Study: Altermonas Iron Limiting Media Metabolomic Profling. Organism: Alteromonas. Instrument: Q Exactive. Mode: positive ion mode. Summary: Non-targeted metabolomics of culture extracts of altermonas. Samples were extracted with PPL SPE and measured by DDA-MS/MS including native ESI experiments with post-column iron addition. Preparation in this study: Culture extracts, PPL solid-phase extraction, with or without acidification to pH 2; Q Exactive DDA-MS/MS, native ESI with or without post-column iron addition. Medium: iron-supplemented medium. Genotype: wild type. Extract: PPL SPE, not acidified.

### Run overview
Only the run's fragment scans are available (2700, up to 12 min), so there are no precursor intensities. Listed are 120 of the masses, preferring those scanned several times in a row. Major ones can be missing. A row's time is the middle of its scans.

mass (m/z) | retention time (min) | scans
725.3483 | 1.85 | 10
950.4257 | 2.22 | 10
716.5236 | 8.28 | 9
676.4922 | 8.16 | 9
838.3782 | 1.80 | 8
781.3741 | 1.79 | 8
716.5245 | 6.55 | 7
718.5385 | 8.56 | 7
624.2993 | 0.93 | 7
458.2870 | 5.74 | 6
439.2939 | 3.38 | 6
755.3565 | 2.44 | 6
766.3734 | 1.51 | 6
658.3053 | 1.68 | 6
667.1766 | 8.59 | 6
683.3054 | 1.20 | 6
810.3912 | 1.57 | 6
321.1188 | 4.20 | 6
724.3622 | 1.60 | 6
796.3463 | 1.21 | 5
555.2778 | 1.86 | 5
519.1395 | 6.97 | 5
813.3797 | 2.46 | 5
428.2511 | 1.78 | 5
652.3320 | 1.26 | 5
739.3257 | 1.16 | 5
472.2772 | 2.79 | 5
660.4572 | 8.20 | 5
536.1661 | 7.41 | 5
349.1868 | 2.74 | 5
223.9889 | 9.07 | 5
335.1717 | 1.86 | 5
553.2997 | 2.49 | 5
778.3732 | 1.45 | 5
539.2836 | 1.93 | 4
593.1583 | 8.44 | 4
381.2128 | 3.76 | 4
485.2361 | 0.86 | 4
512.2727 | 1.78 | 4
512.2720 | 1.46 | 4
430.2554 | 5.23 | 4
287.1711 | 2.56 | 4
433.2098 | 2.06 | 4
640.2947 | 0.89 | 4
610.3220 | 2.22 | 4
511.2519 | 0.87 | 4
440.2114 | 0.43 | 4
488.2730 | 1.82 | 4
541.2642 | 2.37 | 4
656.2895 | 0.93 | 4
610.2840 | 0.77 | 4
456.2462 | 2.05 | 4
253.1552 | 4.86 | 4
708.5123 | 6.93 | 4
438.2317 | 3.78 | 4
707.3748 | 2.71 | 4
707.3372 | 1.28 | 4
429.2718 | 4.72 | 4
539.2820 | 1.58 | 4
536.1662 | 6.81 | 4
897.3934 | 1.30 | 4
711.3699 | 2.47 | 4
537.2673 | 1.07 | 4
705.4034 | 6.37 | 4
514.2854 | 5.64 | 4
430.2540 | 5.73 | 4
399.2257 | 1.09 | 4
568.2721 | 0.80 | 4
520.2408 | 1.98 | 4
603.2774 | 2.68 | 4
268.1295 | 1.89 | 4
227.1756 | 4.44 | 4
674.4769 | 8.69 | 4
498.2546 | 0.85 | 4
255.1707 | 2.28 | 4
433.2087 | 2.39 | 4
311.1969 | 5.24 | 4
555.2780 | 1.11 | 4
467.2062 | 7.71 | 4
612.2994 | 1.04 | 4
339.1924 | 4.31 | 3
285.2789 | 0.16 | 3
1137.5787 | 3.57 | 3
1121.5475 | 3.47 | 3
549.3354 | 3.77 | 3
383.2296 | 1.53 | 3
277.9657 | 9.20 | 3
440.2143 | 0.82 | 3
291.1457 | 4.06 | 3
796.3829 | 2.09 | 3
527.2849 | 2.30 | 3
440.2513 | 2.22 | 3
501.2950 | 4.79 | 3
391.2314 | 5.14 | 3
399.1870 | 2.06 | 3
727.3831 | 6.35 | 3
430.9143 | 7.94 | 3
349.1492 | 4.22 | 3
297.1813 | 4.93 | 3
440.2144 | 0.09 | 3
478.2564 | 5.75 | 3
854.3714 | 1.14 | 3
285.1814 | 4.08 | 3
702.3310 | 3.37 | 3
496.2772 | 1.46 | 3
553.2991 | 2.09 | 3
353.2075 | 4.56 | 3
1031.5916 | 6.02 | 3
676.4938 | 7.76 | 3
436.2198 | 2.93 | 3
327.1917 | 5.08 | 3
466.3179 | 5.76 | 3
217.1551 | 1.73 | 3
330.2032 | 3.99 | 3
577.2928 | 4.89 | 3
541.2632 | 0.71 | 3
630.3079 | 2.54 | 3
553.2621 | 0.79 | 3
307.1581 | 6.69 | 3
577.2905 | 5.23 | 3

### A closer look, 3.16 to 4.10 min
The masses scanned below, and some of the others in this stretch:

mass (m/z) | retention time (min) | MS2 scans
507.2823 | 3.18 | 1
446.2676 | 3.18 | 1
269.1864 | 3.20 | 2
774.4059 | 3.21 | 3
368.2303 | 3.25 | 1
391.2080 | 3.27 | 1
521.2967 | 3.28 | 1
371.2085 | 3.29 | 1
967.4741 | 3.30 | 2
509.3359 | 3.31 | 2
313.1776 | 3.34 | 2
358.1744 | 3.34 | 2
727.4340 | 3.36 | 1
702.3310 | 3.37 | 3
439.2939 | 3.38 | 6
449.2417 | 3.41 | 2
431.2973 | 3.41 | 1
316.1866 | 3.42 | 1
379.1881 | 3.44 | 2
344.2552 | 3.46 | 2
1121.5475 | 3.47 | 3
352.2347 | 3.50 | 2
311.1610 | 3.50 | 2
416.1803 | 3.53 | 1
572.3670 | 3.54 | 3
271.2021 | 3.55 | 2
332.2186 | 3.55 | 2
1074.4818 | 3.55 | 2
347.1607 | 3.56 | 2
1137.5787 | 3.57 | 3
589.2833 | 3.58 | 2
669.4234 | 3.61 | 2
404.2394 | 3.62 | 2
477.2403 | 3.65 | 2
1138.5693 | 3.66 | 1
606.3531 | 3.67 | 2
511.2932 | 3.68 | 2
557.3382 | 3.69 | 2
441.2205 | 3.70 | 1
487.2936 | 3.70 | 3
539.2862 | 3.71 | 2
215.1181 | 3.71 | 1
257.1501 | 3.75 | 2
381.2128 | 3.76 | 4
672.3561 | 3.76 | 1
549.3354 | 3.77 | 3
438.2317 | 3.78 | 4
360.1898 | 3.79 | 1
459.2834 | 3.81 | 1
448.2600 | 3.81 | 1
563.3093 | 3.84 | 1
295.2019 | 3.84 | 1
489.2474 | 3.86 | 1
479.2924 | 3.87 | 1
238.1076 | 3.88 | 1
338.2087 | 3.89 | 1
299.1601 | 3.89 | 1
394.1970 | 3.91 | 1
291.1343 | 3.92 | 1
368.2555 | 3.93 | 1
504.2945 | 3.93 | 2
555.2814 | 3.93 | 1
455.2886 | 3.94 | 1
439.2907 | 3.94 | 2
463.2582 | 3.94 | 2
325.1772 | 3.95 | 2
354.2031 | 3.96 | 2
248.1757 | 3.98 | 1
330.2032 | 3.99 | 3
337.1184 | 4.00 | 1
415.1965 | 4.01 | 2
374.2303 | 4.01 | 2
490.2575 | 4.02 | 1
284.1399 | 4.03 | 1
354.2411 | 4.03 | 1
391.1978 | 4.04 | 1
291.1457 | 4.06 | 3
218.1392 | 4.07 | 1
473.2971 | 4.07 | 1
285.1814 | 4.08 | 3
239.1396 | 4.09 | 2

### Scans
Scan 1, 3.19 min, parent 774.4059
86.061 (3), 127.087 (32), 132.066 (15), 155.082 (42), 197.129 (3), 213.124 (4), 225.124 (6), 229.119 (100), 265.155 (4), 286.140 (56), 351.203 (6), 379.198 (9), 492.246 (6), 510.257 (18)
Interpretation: Small ions: 132.066 C5H10NO3+, 127.087 C6H11N2O+. Formula: undetermined. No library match.

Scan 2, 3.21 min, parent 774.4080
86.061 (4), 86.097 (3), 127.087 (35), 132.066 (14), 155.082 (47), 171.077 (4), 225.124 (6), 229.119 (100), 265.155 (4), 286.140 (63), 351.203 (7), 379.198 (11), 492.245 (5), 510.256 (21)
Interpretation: Small ions: 132.066 C5H10NO3+, 127.087 C6H11N2O+. Formula: undetermined. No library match.

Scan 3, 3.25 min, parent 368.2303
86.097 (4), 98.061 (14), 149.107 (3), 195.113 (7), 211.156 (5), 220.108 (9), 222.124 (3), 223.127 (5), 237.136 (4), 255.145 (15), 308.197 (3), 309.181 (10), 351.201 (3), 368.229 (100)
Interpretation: Candidate ion formulas, none certain: C17H30N5O4+, score 0.85. Top candidate: [M+H]+ of C17H29N5O4. If C17H30N5O4+: fragments: 309.181 C16H25N2O4+, 308.197 C16H26N3O3+, 255.145 C11H19N4O3+, 222.124 C11H16N3O2+, 220.108 C11H14N3O2+, 211.156 C10H19N4O+, 195.113 C10H15N2O2+, 149.107 C9H13N2+, 98.061 C5H8NO+, 86.097 C5H12N+. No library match.

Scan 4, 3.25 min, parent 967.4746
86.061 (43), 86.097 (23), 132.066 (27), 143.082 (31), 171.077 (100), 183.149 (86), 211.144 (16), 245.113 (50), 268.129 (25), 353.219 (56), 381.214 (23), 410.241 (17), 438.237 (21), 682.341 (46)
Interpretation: Small ions: 171.077 C7H11N2O3+, 143.082 C6H11N2O2+, 132.066 C5H10NO3+, 86.097 C5H12N+, 86.061 C4H8NO+. Possible markers: 86.097 (leucine or isoleucine immonium). Formula: undetermined. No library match.

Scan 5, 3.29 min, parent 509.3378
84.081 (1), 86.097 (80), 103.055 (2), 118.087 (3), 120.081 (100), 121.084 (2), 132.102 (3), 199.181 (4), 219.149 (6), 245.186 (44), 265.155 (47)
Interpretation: Tentatively CCCCC(NC(=O)C(CC(C)C)NC(=O)C(Cc1ccccc1)NC(=O)OC(C)(C)C)C(=O)O or a related isomer (C26H41N3O6, [M+NH4]+).
Peaks: 265.155 C14H21N2O3+; 245.186 C12H25N2O3+; 219.149 C13H19N2O+; 120.081 C8H10N+; 86.097 C5H12N+

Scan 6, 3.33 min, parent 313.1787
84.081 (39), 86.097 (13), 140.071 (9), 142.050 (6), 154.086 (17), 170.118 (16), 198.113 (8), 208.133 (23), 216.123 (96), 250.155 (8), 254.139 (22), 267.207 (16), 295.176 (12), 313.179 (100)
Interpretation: Small ions: 86.097 C5H12N+, 84.081 C5H10N+. Possible markers: 84.081 (lysine or pipecolate immonium). Formula: undetermined. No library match.

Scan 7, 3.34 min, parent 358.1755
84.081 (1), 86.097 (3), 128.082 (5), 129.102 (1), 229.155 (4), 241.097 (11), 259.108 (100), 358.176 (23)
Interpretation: Small ions: 128.082 C5H10N3O+. Candidate ion formulas, none certain: C19H24N3O4+, score 0.23. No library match.

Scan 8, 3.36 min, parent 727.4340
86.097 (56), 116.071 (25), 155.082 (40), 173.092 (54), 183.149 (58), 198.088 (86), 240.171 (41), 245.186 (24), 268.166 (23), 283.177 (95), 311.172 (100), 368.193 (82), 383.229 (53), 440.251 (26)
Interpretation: Small ions: 173.092 C7H13N2O3+, 116.071 C5H10NO2+, 86.097 C5H12N+. Possible markers: 86.097 (leucine or isoleucine immonium). Formula: undetermined. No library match.

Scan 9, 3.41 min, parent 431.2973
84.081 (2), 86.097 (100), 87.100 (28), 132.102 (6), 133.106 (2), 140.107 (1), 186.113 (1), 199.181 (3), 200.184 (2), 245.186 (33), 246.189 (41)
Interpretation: Small ions: 132.102 C6H14NO2+, 86.097 C5H12N+. Possible markers: 86.097 (leucine or isoleucine immonium). Formula: undetermined. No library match.

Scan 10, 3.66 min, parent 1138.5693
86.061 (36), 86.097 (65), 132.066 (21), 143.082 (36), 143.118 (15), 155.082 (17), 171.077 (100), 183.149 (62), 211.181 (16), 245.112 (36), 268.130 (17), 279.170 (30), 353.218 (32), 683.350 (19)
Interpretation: Small ions: 171.077 C7H11N2O3+, 143.118 C7H15N2O+, 143.082 C6H11N2O2+, 132.066 C5H10NO3+, 86.097 C5H12N+, 86.061 C4H8NO+. Possible markers: 86.097 (leucine or isoleucine immonium). Formula: undetermined. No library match.

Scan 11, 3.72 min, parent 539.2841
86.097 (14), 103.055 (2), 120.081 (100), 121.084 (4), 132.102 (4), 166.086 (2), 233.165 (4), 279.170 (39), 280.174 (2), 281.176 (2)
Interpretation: Small ions: 120.081 C8H10N+, 86.097 C5H12N+. Possible markers: 120.081 (phenylalanine immonium). Formula: undetermined. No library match.

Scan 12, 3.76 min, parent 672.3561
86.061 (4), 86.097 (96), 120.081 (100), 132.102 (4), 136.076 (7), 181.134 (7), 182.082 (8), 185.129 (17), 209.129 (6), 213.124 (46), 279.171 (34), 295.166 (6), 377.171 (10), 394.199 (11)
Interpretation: Ion formula probably C41H46N5O4+.
Peaks: 394.199 C22H26N4O3+•; 295.166 C15H23N2O4+; 279.171 C15H23N2O3+; 213.124 C10H17N2O3+; 209.129 C11H17N2O2+; 185.129 C9H17N2O2+; 182.082 C9H12NO3+; 181.134 C10H17N2O+; 136.076 C8H10NO+; 132.102 C6H14NO2+; 120.081 C8H10N+; 86.097 C5H12N+

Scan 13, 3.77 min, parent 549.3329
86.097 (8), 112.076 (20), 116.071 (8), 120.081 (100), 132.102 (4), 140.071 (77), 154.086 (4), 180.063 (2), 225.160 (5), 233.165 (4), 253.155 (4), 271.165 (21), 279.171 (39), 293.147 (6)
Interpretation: Candidate ion formulas, none certain: C33H45N2O5+, score 0.52; C25H49N4O7S+, score 0.17. Top candidate: [M+H]+ of C33H44N2O5. If C33H45N2O5+: assigned ions: 279.171 C15H23N2O3+, 271.165 C13H23N2O4+, 253.155 C13H21N2O3+, 225.160 C12H21N2O2+, 140.071 C7H10NO2+, 132.102 C6H14NO2+, 120.081 C8H10N+, 116.071 C5H10NO2+, 112.076 C6H10NO+, 86.097 C5H12N+. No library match.

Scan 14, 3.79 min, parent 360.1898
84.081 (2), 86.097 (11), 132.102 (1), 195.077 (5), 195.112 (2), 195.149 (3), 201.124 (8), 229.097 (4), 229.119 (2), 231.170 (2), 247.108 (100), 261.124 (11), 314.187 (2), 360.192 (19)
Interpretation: Small ions: 86.097 C5H12N+. Candidate ion formulas, none certain: C17H27N3NaO4+, score 0.09. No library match.

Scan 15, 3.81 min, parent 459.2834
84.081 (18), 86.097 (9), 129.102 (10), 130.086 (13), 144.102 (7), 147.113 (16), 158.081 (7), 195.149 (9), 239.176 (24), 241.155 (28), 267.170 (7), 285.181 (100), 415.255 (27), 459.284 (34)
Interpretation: Ion formula probably C21H39N4O7+. This ion alone may not settle the call.
Peaks: 459.284 C21H39N4O7+ precursor; 415.255 C19H35N4O6+ (C2H4O lost); 285.181 C14H25N2O4+; 267.170 C14H23N2O3+; 241.155 C12H21N2O3+; 239.176 C13H23N2O2+; 195.149 C11H19N2O+; 158.081 C7H12NO3+; 147.113 C6H15N2O2+; 144.102 C7H14NO2+; 130.086 C6H12NO2+; 129.102 C6H13N2O+; 86.097 C5H12N+; 84.081 C5H10N+

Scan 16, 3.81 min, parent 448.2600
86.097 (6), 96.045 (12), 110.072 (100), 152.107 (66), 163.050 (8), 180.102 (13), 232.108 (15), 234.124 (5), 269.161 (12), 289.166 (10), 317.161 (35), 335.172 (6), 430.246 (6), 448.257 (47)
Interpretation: Small ions: 96.045 C5H6NO+, 86.097 C5H12N+. Formula: undetermined. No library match.

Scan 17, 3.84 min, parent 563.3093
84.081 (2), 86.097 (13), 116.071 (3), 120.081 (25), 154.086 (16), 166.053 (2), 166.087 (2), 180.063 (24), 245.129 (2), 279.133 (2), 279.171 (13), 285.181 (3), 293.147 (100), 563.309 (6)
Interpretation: Small ions: 120.081 C8H10N+, 86.097 C5H12N+. Possible markers: 120.081 (phenylalanine immonium). Formula: undetermined. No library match.

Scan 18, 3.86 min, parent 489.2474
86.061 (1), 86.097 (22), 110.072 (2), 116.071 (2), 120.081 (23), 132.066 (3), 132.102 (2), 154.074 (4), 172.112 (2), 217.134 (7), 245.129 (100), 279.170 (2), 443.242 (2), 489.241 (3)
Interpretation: Ion formula probably C28H33N4O4+. This scan alone may not settle the call.
Peaks: 245.129 C14H17N2O2+; 217.134 C13H17N2O+; 120.081 C8H10N+; 86.097 C5H12N+

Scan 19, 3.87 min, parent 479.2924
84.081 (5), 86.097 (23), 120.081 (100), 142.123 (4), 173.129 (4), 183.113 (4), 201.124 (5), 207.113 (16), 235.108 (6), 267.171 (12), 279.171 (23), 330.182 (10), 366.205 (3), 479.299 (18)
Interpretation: Candidate ion formulas, none certain: C29H39N2O4+, score 0.66. Top candidate: [M+H]+ of C29H38N2O4. If C29H39N2O4+: fragment formulas: 279.171 C15H23N2O3+, 267.171 C14H23N2O3+, 235.108 C12H15N2O3+, 207.113 C11H15N2O2+, 201.124 C9H17N2O3+, 120.081 C8H10N+, 86.097 C5H12N+, 84.081 C5H10N+. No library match.

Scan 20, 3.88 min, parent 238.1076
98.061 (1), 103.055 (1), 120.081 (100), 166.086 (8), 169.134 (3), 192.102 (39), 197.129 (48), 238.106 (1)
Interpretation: Likely formula C12H15NO4 ([M+H]+, ion C12H16NO4+).
Candidates for C12H15NO4 [M+H]+, with the chance of each: N-lactoyl-phenylalanine, CC(O)C(=O)NC(Cc1ccccc1)C(=O)O (0.27); other (0.73)
Peaks: 238.106 C12H16NO4+ precursor; 192.102 C11H14NO2+ (CH2O2 lost); 166.086 C9H12NO2+ (C3H4O2 lost); 120.081 C8H10N+

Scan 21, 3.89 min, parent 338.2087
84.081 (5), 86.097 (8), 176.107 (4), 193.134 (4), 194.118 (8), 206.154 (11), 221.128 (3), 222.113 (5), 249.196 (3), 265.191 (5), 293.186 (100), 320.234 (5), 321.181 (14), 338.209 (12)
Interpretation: Likely formula C17H27N3O4 ([M+H]+, ion C17H28N3O4+).
Peaks: 338.209 C17H28N3O4+ precursor; 321.181 C17H25N2O4+ (NH3 lost); 293.186 C16H25N2O3+ (CH3NO lost); 265.191 C15H25N2O2+ (C2H3NO2 lost); 222.113 C12H16NO3+; 206.154 C13H20NO+; 194.118 C11H16NO2+; 176.107 C11H14NO+; 86.097 C5H12N+; 84.081 C5H10N+

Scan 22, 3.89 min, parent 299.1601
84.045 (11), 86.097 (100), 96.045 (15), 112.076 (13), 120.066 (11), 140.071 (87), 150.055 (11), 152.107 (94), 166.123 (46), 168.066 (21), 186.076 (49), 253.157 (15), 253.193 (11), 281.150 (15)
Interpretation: Likely formula C14H22N2O5 ([M+H]+, ion C14H23N2O5+). Likely class: Carboxylic acids and derivatives.
Peaks: 281.150 C14H21N2O4+ (H2O lost); 186.076 C8H12NO4+; 168.066 C8H10NO3+; 166.123 C10H16NO+; 152.107 C9H14NO+; 150.055 C8H8NO2+; 140.071 C7H10NO2+; 120.066 C4H10NO3+; 112.076 C6H10NO+; 96.045 C5H6NO+; 86.097 C5H12N+; 84.045 C4H6NO+

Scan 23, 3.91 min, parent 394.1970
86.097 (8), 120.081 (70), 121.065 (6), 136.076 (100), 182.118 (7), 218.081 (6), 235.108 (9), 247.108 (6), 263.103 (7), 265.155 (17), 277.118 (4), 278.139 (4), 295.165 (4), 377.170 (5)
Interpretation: Likely formula C19H27N3O6 ([M+H]+, ion C19H28N3O6+).
Peaks: 377.170 C19H25N2O6+ (NH3 lost); 295.165 C15H23N2O4+ (C4H5NO2 lost); 265.155 C14H21N2O3+; 263.103 C13H15N2O4+; 247.108 C13H15N2O3+; 235.108 C12H15N2O3+; 218.081 C12H12NO3+; 182.118 C10H16NO2+; 136.076 C8H10NO+; 121.065 C8H9O+; 120.081 C8H10N+; 86.097 C5H12N+

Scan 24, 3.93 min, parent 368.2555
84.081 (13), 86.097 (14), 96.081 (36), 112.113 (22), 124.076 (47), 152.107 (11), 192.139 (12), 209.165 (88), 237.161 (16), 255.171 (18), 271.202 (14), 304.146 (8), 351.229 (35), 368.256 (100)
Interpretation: Ion formula probably C19H34N3O4+.
Peaks: 368.256 C19H34N3O4+ precursor; 351.229 C19H31N2O4+ (NH3 lost); 271.202 C14H27N2O3+ (C5H7NO lost); 255.171 C13H23N2O3+; 237.161 C13H21N2O2+; 209.165 C12H21N2O+; 192.139 C12H18NO+; 152.107 C9H14NO+; 124.076 C7H10NO+; 112.113 C7H14N+; 96.081 C6H10N+; 86.097 C5H12N+; 84.081 C5H10N+

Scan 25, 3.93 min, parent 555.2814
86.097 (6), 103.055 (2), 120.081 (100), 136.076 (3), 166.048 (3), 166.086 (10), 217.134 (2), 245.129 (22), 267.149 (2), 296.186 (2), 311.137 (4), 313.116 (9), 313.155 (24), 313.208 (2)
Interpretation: Small ions: 120.081 C8H10N+, 86.097 C5H12N+. Possible markers: 120.081 (phenylalanine immonium). Formula: undetermined. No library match.

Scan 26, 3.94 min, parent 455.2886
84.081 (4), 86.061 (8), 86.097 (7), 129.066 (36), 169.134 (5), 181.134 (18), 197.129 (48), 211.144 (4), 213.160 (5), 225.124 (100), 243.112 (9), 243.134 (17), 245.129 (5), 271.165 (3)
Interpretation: Small ions: 129.066 C5H9N2O2+, 86.097 C5H12N+, 86.061 C4H8NO+. Formula: undetermined. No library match.

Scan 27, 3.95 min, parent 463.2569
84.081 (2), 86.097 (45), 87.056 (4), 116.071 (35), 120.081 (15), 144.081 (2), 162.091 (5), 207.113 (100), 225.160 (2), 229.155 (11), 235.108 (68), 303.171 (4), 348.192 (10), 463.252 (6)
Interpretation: Likely formula C23H34N4O6 ([M+H]+, ion C23H35N4O6+). Likely class: Polypeptides.
Candidates for C23H34N4O6 [M+H]+, with the chance of each: CCC(C)C(NC(=O)C(Cc1ccccc1)NC(=O)C(N)CO)C(=O)N1CCCC1C(=O)O (in silico) (0.07); CC(C)CC(NC(=O)C(Cc1ccccc1)NC(=O)C(N)CO)C(=O)N1CCCC1C(=O)O (in silico) (0.07); other (0.86)
Peaks: 463.252 C23H35N4O6+ precursor; 348.192 C18H26N3O4+; 235.108 C12H15N2O3+; 229.155 C11H21N2O3+; 207.113 C11H15N2O2+; 162.091 C10H12NO+; 120.081 C8H10N+; 116.071 C5H10NO2+; 86.097 C5H12N+

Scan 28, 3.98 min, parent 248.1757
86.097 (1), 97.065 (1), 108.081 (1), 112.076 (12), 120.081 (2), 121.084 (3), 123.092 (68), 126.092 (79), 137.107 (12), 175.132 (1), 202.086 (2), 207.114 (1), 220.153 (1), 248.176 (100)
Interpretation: Composition C14H22N3O+; not identified further.
Peaks: 248.176 C14H22N3O+ precursor; 137.107 C8H13N2+; 126.092 C7H12NO+; 123.092 C7H11N2+; 112.076 C6H10NO+

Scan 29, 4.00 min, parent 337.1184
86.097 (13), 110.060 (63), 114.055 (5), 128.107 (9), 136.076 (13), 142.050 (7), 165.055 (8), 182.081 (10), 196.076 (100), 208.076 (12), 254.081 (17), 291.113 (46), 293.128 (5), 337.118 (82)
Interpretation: Likely formula C19H16N2O4 ([M+H]+, ion C19H17N2O4+).
Peaks: 337.118 C19H17N2O4+ precursor; 293.128 C18H17N2O2+ (CO2 lost); 291.113 C18H15N2O2+ (CH2O2 lost); 254.081 C15H12NO3+ (C4H5NO lost); 208.076 C14H10NO+; 196.076 C13H10NO+; 182.081 C9H12NO3+; 165.055 C9H9O3+; 142.050 C6H8NO3+; 136.076 C8H10NO+; 114.055 C5H8NO2+; 110.060 C6H8NO+

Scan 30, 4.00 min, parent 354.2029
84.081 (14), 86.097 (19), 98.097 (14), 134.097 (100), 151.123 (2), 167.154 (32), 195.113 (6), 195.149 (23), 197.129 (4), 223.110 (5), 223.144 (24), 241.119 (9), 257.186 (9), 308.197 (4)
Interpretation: Formula C17H27N3O5 ([M+H]+), rings plus double bonds: 6. No structure assigned.
Peaks: 308.197 C16H26N3O3+ (CH2O2 lost); 257.186 C13H25N2O3+ (C4H3NO2 lost); 241.119 C11H17N2O4+; 223.144 C12H19N2O2+; 197.129 C10H17N2O2+; 195.149 C11H19N2O+; 195.113 C10H15N2O2+; 167.154 C10H19N2+; 134.097 C9H12N+; 98.097 C6H12N+; 86.097 C5H12N+; 84.081 C5H10N+

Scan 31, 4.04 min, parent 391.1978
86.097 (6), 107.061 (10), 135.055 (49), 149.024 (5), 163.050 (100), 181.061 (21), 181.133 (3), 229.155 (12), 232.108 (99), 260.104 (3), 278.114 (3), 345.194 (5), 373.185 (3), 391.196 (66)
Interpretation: Likely formula C19H26N4O5 ([M+H]+, ion C19H27N4O5+). Likely class: Carboxylic acids and derivatives.
Peaks: 391.196 C19H27N4O5+ precursor; 345.194 C18H25N4O3+ (CH2O2 lost); 232.108 C12H14N3O2+; 229.155 C11H21N2O3+; 181.061 C8H9N2O3+; 163.050 C8H7N2O2+; 149.024 C8H5O3+; 135.055 C7H7N2O+; 107.061 C6H7N2+; 86.097 C5H12N+

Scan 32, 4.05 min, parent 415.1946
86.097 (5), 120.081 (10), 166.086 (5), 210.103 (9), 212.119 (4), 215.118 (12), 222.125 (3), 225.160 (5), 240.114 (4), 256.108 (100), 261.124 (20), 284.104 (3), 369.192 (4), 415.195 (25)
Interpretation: Small ions: 120.081 C8H10N+, 86.097 C5H12N+. Formula: undetermined. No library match.

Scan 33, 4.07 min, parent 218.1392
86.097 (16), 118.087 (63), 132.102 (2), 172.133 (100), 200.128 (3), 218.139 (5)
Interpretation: Composition C10H20NO4+; not identified further.
Peaks: 218.139 C10H20NO4+ precursor; 172.133 C9H18NO2+ (CH2O2 lost); 118.087 C5H12NO2+; 86.097 C5H12N+

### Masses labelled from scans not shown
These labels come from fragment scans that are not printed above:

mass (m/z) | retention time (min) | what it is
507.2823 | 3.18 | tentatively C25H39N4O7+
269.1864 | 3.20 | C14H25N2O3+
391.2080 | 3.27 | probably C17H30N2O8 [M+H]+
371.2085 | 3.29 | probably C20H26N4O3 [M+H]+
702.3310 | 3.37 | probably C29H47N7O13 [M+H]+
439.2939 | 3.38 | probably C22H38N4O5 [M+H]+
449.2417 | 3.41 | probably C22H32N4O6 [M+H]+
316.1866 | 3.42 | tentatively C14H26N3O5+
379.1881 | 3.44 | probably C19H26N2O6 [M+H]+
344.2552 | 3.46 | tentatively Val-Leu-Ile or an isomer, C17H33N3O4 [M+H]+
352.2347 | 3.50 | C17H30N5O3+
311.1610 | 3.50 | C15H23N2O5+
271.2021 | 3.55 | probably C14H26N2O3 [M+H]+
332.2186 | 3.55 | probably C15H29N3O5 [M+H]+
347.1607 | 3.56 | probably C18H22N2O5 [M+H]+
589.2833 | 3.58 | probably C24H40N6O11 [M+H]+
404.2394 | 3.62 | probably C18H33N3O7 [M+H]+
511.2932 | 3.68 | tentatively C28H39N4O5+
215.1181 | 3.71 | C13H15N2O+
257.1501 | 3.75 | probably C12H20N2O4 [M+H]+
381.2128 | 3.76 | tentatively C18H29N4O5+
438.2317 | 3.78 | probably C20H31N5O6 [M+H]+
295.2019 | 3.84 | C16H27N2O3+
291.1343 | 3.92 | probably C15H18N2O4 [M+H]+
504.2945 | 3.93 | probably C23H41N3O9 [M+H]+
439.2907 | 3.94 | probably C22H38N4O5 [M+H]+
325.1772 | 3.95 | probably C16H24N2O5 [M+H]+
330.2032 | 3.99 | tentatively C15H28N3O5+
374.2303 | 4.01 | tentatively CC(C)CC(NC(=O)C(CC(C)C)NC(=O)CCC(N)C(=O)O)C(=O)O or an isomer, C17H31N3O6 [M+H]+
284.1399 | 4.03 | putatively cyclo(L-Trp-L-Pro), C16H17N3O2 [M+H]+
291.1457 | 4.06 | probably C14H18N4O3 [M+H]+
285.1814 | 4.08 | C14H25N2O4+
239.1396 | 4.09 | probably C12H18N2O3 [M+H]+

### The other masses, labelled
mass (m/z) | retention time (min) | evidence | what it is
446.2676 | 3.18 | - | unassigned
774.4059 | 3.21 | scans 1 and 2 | unassigned
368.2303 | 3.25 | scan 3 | unassigned
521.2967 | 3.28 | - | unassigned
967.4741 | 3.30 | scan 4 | unassigned
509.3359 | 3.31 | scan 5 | tentatively CCCCC(NC(=O)C(CC(C)C)NC(=O)C(Cc1ccccc1)NC(=O)OC(C)(C)C)C(=O)O or an isomer, C26H41N3O6 [M+NH4]+
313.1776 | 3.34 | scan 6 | unassigned
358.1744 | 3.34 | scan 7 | unassigned
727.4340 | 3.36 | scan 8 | unassigned
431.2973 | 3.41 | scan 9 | unassigned
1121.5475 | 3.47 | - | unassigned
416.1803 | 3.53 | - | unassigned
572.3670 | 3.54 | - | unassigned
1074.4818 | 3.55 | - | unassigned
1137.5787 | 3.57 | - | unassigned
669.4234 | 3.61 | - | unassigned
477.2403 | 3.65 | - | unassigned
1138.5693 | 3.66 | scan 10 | unassigned
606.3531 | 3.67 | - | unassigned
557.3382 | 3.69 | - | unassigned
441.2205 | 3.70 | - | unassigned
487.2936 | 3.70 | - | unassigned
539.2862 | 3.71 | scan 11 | unassigned
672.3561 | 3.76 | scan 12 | tentatively C41H46N5O4+
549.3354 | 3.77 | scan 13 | unassigned
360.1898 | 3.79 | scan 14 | unassigned
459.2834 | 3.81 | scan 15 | tentatively C21H39N4O7+
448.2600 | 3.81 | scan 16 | unassigned
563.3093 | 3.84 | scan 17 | unassigned
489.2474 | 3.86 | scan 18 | tentatively C28H33N4O4+
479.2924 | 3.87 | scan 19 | unassigned
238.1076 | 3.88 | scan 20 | probably C12H15NO4 [M+H]+
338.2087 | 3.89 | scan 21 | probably C17H27N3O4 [M+H]+
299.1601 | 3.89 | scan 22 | probably C14H22N2O5 [M+H]+
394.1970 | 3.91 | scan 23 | probably C19H27N3O6 [M+H]+
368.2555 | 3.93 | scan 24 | tentatively C19H34N3O4+
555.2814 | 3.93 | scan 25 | unassigned
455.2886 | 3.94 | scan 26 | unassigned
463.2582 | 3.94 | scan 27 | probably C23H34N4O6 [M+H]+
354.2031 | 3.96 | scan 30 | probably C17H27N3O5 [M+H]+
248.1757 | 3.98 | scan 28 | C14H22N3O+
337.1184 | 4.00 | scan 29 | probably C19H16N2O4 [M+H]+
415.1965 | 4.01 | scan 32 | unassigned
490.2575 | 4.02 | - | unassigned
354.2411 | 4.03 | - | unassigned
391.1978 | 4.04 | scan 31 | probably C19H26N4O5 [M+H]+
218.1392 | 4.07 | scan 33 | C10H20NO4+
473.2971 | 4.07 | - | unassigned